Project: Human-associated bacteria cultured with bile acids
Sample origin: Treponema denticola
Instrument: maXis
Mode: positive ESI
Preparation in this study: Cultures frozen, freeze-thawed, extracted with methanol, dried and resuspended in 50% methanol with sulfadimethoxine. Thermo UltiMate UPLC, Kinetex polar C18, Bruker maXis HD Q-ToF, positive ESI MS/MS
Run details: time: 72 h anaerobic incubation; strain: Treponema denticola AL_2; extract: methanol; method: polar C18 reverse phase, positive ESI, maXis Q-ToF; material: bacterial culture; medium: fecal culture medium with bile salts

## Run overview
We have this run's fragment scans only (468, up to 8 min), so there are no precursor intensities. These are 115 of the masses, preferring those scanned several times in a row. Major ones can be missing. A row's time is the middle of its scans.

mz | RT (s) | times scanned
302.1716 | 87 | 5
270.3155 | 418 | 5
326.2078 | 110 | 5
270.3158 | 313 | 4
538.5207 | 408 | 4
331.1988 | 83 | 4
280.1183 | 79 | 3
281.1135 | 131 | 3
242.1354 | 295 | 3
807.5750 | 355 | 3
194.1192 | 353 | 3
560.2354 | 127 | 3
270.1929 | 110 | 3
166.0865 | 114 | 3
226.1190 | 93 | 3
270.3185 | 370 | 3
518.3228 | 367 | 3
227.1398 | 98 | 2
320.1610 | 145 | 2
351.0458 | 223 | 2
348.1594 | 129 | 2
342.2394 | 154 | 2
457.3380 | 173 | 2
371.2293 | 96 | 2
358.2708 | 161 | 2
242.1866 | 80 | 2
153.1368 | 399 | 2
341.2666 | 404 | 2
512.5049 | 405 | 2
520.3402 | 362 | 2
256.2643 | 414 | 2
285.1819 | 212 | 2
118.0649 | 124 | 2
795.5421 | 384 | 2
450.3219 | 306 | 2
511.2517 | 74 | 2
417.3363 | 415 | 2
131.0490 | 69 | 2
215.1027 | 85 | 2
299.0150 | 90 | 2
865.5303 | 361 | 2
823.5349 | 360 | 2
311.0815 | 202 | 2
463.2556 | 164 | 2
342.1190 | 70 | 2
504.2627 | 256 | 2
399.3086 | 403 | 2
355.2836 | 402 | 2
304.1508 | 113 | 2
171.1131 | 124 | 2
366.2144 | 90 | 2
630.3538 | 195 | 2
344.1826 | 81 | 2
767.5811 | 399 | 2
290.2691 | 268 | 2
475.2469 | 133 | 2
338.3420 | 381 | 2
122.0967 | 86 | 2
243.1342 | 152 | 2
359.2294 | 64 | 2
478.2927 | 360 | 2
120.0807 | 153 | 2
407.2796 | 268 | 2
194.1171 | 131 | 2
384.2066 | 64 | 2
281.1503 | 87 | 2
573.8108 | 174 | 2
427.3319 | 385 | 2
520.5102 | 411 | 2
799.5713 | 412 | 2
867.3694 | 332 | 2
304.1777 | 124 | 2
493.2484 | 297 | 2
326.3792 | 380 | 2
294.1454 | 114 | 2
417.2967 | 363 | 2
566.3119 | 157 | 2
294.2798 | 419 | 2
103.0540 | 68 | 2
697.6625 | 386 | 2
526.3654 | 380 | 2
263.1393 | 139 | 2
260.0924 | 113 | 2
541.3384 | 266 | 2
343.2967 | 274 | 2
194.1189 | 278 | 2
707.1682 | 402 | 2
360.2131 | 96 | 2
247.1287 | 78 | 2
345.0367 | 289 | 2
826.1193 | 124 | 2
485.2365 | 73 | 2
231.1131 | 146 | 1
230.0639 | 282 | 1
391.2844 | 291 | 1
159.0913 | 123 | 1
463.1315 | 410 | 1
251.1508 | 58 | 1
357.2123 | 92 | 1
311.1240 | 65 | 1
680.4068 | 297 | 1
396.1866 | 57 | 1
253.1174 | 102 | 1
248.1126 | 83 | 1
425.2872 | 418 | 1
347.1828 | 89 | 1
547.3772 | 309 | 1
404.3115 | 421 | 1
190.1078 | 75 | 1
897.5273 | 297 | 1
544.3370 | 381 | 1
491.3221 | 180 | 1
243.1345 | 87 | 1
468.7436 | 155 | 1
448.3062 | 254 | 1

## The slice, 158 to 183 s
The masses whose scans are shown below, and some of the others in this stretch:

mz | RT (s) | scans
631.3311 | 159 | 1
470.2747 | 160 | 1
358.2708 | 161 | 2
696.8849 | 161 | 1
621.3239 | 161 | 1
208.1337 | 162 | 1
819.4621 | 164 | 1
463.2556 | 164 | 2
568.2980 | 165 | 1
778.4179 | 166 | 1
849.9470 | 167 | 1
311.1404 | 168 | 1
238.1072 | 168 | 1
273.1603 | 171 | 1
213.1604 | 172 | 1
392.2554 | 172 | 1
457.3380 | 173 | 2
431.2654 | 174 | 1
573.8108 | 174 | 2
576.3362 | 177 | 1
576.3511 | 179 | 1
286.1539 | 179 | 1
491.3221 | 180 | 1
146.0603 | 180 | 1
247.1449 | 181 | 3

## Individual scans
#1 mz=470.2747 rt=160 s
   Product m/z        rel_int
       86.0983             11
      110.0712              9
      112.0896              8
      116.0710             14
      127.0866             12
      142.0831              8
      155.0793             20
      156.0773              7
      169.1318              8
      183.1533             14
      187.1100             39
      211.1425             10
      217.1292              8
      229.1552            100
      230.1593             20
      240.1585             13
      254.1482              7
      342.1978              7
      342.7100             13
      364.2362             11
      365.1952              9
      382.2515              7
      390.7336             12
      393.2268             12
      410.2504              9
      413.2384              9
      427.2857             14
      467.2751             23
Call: Tentative composition C24H40NO8+. A better scan would help confirm this. Some main peaks are unassigned, so the spectrum may be mixed.

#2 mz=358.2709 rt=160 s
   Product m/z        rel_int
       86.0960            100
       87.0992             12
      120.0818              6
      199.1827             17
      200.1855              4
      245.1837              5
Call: Ion C18H36N3O4+, likely [M+H]+ of C18H35N3O4; structure open. (p = 0.82).
Fragment ions:
- 86.0960: C5H12N+

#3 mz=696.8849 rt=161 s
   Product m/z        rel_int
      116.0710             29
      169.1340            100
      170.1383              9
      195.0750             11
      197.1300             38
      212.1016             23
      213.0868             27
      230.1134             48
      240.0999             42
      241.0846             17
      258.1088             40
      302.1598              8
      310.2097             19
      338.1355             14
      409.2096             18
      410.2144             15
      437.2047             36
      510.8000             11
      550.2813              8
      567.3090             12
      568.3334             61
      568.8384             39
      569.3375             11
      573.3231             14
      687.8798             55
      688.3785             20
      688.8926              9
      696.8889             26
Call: Low-mass fragments fit 169.1340 C9H17N2O+, 116.0710 C5H10NO2+.

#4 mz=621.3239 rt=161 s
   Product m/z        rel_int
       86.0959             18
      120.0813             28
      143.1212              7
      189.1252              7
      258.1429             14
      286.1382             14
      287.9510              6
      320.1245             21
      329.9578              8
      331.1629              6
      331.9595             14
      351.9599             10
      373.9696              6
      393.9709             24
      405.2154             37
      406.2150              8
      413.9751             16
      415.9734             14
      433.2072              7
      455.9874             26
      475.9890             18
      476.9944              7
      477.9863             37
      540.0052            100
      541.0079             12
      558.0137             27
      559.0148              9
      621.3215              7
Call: Ion C29H45N6O9+, likely [M+H]+ of C29H44N6O9; structure open. Some main peaks are unassigned, so the spectrum may be mixed.

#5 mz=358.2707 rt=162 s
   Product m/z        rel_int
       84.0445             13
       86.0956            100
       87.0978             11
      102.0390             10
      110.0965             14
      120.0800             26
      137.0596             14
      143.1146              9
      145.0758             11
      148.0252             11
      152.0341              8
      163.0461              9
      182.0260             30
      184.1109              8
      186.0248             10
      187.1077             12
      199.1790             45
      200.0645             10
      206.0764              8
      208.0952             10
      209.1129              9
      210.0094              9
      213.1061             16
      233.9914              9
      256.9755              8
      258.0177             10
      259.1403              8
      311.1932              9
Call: Ion C18H36N3O4+, likely [M+H]+ of C18H35N3O4; structure open. A better scan would help confirm this. (p = 0.73).
Fragment ions:
- 199.1790: C11H23N2O+ (loss of C7H13NO3)
- 187.1077: C8H15N2O3+ (loss of C10H21NO)
- 184.1109: C13H14N+
- 152.0341: C7H6NO3+
- 145.0758: C9H9N2+
- 137.0596: C8H9O2+
- 120.0800: C8H10N+
- 110.0965: C7H12N+
- 86.0956: C5H12N+
- 84.0445: C4H6NO+
Chance of each structure for C18H35N3O4 [M+H]+:
- Leu-leu-leu, CC(C)CC(N)C(=O)NC(CC(C)C)C(=O)NC(CC(C)C)C(=O)O: 28%
- Ile-Ile-Ile, CCC(C)C(N)C(=O)NC(C(=O)NC(C(=O)O)C(C)CC)C(C)CC: 11%
- Leu-Ile-Ile, CCC(C)C(NC(=O)C(NC(=O)C(N)CC(C)C)C(C)CC)C(=O)O: 6%
- Leu-Leu-Ile, CCC(C)C(NC(=O)C(CC(C)C)NC(=O)C(N)CC(C)C)C(=O)O: 5%
- Leu-Ile-Leu, CCC(C)C(NC(=O)C(N)CC(C)C)C(=O)NC(CC(C)C)C(=O)O: 3%
- not listed: 47%

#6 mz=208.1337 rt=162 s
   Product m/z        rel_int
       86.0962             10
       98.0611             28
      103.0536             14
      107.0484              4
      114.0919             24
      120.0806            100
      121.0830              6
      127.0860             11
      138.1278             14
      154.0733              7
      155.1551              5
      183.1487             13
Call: Composition C12H18NO2+; not identified further. (p = 1.00). Class: Carboxylic acids and derivatives.
Fragment ions:
- 138.1278: C9H16N+ (loss of C3H2O2)
- 120.0806: C8H10N+ (loss of C4H8O2)
- 114.0919: C6H12NO+ (loss of C6H6O)
- 107.0484: C7H7O+ (loss of C5H11NO)
- 103.0536: C8H7+ (loss of C4H11NO2)
- 86.0962: C5H12N+ (loss of C7H6O2)

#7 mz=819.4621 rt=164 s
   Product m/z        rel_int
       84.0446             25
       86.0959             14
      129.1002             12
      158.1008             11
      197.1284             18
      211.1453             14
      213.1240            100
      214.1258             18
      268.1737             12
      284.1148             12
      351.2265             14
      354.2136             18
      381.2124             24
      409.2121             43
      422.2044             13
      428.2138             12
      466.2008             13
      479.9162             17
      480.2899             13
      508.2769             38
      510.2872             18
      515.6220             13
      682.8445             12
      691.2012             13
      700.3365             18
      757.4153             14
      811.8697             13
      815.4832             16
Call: Low-mass fragments fit 86.0959 C5H12N+, 84.0446 C4H6NO+. Commonly read as 84.0446 (glutamate or glutamine fragment), though other structures fit.

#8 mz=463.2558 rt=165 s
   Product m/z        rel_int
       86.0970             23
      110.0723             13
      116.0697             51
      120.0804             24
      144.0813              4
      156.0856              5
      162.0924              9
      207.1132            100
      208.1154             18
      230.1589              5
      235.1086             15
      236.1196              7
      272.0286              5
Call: Ion C23H35N4O6+, likely [M+H]+ of C23H34N4O6; structure open. (p = 0.92).
Fragment ions:
- 235.1086: C12H15N2O3+
- 207.1132: C11H15N2O2+
- 144.0813: C10H10N+
- 120.0804: C8H10N+
- 116.0697: C5H10NO2+
- 86.0970: C5H12N+
Chance of each structure for C23H34N4O6 [M+H]+:
- CCC(C)C(NC(=O)C(Cc1ccccc1)NC(=O)C(N)CO)C(=O)N1CCCC1C(=O)O (in silico): 7%
- CC(C)CC(NC(=O)C(Cc1ccccc1)NC(=O)C(N)CO)C(=O)N1CCCC1C(=O)O (in silico): 7%
- not listed: 86%

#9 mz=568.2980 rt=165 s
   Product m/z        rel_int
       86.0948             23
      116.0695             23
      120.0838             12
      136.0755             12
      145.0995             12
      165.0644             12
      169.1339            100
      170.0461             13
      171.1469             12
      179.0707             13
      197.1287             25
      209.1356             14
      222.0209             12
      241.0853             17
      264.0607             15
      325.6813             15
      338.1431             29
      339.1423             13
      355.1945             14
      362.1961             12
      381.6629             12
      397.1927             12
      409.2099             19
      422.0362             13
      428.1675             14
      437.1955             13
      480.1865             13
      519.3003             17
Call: Tentative composition C26H42N5O9+. A better scan would help confirm this. (p = 0.79).
Fragment ions:
- 480.1865: C21H28N4O9+•
- 437.1955: C24H27N3O5+•
- 409.2099: C24H29N2O4+
- 397.1927: C14H29N4O9+ (loss of C12H13N)
- 362.1961: C20H28NO5+
- 355.1945: C15H31O9+
- 339.1423: C17H23O7+
- 338.1431: C13H24NO9+
- 264.0607: C11H10N3O5+
- 241.0853: C15H13O3+
- 197.1287: C10H17N2O2+
- 179.0707: C10H11O3+
- 169.1339: C9H17N2O+
- 165.0644: C6H7N5O+•
- 136.0755: C8H10NO+
- 116.0695: C5H10NO2+

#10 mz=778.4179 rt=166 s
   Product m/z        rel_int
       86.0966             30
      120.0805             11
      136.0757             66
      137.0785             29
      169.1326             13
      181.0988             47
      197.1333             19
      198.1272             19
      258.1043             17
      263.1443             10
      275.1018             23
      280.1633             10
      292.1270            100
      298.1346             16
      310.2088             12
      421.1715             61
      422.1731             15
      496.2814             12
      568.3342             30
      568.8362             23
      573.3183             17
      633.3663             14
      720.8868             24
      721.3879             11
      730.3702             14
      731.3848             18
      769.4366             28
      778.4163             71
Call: Low-mass fragments fit 136.0757 C8H10NO+, 120.0805 C8H10N+, 86.0966 C5H12N+. Commonly read as 136.0757 (tyrosine immonium), 86.0966 (leucine or isoleucine immonium), though other structures fit.

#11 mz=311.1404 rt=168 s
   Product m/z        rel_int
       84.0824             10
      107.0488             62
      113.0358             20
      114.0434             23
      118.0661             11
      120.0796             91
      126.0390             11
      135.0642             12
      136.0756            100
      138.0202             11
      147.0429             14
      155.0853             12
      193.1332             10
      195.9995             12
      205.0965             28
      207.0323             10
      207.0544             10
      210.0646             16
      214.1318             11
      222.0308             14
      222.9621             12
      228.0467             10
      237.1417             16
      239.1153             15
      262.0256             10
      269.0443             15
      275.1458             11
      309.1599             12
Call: Ion C18H19N2O3+, likely [M+H]+ of C18H18N2O3; structure open. A better scan would help confirm this. (p = 0.75).
Fragment ions:
- 207.0544: C13H7N2O+ (loss of C5H12O2)
- 205.0965: C11H13N2O2+ (loss of C7H6O)
- 155.0853: C12H11+ (loss of C6H8N2O3)
- 147.0429: C9H7O2+ (loss of C9H12N2O)
- 136.0756: C8H10NO+ (loss of C10H9NO2)
- 120.0796: C8H10N+ (loss of C10H9NO3)
- 107.0488: C7H7O+
Chance of each structure for C18H18N2O3 [M+H]+:
- cyclo(L-Tyr-Phe), O=C1NC(Cc2ccc(O)cc2)C(=O)NC1Cc1ccccc1: 16%
- not listed: 84%

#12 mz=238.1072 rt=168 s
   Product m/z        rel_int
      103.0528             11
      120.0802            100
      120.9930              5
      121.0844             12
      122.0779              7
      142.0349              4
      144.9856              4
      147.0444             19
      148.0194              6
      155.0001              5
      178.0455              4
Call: Ion C12H16NO4+, likely [M+H]+ of C12H15NO4; structure open. (p = 0.91).
Fragment ions:
- 147.0444: C9H7O2+ (loss of C3H9NO2)
- 120.0802: C8H10N+ (loss of C4H6O4)

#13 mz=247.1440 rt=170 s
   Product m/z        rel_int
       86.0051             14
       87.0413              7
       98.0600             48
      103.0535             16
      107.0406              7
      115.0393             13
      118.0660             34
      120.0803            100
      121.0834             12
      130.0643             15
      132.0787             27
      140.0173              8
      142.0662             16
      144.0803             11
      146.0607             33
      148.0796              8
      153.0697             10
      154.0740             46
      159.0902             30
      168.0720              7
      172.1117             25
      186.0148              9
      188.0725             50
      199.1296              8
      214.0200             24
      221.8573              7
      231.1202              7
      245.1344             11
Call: Tentative composition C14H19N2O2+. (p = 0.84).
Fragment ions:
- 172.1117: C12H14N+ (loss of C2H5NO2)
- 154.0740: C7H10N2O2+•
- 153.0697: C12H9+
- 146.0607: C9H8NO+ (loss of C5H11NO)
- 144.0803: C10H10N+ (loss of C4H9NO2)
- 130.0643: C9H8N+ (loss of C5H11NO2)
- 120.0803: C8H10N+ (loss of C6H9NO2)
- 103.0535: C8H7+ (loss of C6H12N2O2)
- 98.0600: C5H8NO+ (loss of C9H11NO)

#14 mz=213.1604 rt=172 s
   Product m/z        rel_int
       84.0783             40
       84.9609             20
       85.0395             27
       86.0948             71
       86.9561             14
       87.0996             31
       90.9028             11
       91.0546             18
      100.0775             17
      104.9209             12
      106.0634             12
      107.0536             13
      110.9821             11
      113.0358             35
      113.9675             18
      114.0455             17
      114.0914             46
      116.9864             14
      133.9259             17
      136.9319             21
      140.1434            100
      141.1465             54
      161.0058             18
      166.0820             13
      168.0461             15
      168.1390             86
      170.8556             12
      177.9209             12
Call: [M+H]+ of C11H20N2O2; best candidate, uncertain: Brivaracetam, CCCC1CC(=O)N(C(CC)C(N)=O)C1. Some main peaks are unassigned, so the spectrum may be mixed.

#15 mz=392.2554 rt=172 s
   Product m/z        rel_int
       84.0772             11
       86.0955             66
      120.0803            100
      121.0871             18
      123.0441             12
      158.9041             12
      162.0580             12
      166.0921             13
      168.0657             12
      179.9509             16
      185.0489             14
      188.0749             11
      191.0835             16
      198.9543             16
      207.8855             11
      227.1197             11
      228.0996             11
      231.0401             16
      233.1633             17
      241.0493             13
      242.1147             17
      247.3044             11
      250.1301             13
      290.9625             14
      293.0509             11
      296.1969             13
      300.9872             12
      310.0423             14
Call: Tentative composition C21H34N3O4+.

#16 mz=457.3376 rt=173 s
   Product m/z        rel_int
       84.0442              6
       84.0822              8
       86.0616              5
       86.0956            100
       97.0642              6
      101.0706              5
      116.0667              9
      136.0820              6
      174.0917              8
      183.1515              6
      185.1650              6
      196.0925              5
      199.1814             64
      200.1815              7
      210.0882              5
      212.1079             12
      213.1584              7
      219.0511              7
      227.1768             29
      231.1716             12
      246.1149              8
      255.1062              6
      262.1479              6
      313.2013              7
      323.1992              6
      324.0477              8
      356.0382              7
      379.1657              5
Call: Ion C23H45N4O5+, likely [M+H]+ of C23H44N4O5; structure open. A better scan would help confirm this. (p = 0.85).
Fragment ions:
- 313.2013: C17H29O5+ (loss of C6H16N4)
- 231.1716: C14H21N3+•
- 213.1584: C11H21N2O2+
- 196.0925: C5H14N3O5+
- 185.1650: C10H21N2O+
- 174.0917: C11H12NO+
- 101.0706: C4H9N2O+
- 97.0642: C6H9O+
- 86.0956: C5H12N+
- 84.0442: C4H6NO+

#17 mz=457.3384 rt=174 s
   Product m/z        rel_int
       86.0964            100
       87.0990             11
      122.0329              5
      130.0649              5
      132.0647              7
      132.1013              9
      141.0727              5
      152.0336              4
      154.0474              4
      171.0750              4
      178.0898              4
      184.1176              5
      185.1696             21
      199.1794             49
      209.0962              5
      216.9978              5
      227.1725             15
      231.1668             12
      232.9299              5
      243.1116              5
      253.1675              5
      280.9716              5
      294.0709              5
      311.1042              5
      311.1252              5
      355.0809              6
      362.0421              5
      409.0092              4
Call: Ion C23H45N4O5+, likely [M+H]+ of C23H44N4O5; structure open. (p = 0.74).
Fragment ions:
- 243.1116: C14H15N2O2+
- 209.0962: C15H13O+
- 199.1794: C11H23N2O+
- 152.0336: C7H6NO3+
- 132.1013: C6H14NO2+
- 132.0647: C5H10NO3+
- 130.0649: C9H8N+
- 86.0964: C5H12N+
Chance of each structure for C23H44N4O5 [M+H]+:
- CC(C)CC(N)C(=O)NC(CC(C)C)C(=O)NC(CC(C)C)C(=O)NC(C(=O)O)C(C)C: 14%
- CCC(C)C(NC(=O)C(N)CC(C)C)C(=O)NC(C(=O)NC(CC(C)C)C(=O)O)C(C)C (in silico): 3%
- not listed: 83%

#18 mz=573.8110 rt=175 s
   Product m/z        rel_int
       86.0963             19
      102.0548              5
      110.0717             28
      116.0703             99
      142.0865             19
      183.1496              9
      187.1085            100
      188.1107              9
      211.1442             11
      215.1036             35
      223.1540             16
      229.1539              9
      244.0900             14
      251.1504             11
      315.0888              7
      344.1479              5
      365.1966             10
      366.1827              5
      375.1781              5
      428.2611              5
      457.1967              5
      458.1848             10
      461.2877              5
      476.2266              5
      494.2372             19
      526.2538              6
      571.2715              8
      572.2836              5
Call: Low-mass fragments fit 142.0865 C7H12NO2+, 116.0703 C5H10NO2+, 86.0963 C5H12N+. Commonly read as 86.0963 (leucine or isoleucine immonium), though other structures fit.

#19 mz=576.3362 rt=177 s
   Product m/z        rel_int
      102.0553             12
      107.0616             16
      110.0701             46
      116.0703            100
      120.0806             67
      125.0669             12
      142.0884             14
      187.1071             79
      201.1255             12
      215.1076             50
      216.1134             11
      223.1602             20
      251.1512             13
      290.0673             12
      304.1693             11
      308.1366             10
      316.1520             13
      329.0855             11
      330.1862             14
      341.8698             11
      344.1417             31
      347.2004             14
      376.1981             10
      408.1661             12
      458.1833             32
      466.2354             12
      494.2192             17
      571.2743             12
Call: Tentative composition C29H46N5O7+. A better scan would help confirm this. (p = 0.53).
Fragment ions:
- 466.2354: C26H32N3O5+
- 376.1981: C18H26N5O4+
- 304.1693: C21H22NO+
- 290.0673: C15H8N5O2+
- 201.1255: C12H15N3+•
- 187.1071: C8H15N2O3+
- 120.0806: C8H10N+
- 116.0703: C5H10NO2+
- 110.0701: C5H8N3+
- 102.0553: C4H8NO2+

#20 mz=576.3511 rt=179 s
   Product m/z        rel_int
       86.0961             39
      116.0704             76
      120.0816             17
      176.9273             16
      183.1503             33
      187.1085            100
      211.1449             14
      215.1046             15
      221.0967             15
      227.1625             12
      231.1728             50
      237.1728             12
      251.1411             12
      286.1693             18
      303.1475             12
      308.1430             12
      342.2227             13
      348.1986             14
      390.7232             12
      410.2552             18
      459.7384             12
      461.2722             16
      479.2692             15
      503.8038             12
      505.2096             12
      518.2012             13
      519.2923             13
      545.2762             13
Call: Tentative formulas, best first: C30H51NNaO8+, score 0.12. Low-mass fragments fit 116.0704 C5H10NO2+, 86.0961 C5H12N+. Commonly read as 86.0961 (leucine or isoleucine immonium), though other structures fit.

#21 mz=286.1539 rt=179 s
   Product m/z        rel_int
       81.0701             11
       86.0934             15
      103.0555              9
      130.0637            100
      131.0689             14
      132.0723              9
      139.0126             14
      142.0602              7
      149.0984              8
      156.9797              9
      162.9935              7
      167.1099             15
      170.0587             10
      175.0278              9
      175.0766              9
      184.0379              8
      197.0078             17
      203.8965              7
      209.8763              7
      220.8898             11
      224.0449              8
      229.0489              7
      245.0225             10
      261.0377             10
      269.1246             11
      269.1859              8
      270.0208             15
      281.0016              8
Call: Composition C16H20N3O2+; not identified further. A better scan would help confirm this.

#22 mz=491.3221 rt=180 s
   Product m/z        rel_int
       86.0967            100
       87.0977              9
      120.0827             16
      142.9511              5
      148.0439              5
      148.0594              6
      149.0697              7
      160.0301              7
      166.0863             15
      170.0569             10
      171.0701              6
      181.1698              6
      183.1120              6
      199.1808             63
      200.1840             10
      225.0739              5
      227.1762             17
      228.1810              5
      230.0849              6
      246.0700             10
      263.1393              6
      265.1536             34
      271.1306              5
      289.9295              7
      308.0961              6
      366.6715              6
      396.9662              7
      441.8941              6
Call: Tentative composition C26H43N4O5+. (p = 0.80).
Fragment ions:
- 265.1536: C14H21N2O3+
- 263.1393: C14H19N2O3+
- 227.1762: C12H23N2O2+
- 199.1808: C11H23N2O+
- 183.1120: C9H15N2O2+
- 181.1698: C11H21N2+
- 166.0863: C9H12NO2+
- 149.0697: C8H9N2O+
- 148.0594: C5H10NO4+
- 86.0967: C5H12N+
Chance of each structure for C26H42N4O5 [M+H]+:
- CC(C)CC(N)C(=O)NC(CC(C)C)C(=O)NC(C(=O)NC(Cc1ccccc1)C(=O)O)C(C)C: 9%
- CCCC(NC(=O)C(NC(=O)C(N)CC(C)C)C(C)CC)C(=O)NC(Cc1ccccc1)C(=O)O (in silico): 4%
- not listed: 87%

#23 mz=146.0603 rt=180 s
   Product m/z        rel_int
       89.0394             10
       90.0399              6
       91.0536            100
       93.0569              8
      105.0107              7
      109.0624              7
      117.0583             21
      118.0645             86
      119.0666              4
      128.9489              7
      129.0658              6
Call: Composition C9H8NO+; not identified further. A better scan would help confirm this. (p = 0.98).
Fragment ions:
- 118.0645: C8H8N+ (loss of CO)
- 91.0536: C7H7+ (loss of C2HNO)

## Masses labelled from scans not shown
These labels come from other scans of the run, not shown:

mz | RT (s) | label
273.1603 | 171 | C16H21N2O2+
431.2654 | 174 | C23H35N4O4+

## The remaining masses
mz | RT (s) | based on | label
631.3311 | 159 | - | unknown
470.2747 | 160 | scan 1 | tentatively C24H40NO8+ (the spectrum may be mixed)
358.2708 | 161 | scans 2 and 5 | probably C18H35N3O4 [M+H]+
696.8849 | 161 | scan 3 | unknown
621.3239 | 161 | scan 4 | probably C29H44N6O9 [M+H]+ (the spectrum may be mixed)
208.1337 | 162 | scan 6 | C12H18NO2+
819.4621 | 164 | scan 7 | unknown
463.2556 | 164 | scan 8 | probably C23H34N4O6 [M+H]+
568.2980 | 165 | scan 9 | tentatively C26H42N5O9+
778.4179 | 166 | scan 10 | unknown
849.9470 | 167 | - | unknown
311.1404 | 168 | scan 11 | probably C18H18N2O3 [M+H]+
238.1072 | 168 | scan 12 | probably C12H15NO4 [M+H]+
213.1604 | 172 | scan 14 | tentatively Brivaracetam, C11H20N2O2 [M+H]+ (the spectrum may be mixed)
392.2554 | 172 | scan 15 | tentatively C21H34N3O4+
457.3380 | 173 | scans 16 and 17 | probably C23H44N4O5 [M+H]+
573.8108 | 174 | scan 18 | unknown
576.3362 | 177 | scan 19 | tentatively C29H46N5O7+
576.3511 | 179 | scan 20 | unknown
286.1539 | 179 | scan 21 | probably C16H20N3O2+
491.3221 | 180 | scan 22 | tentatively C26H43N4O5+
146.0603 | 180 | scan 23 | probably C9H8NO+
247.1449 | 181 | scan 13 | tentatively C14H19N2O2+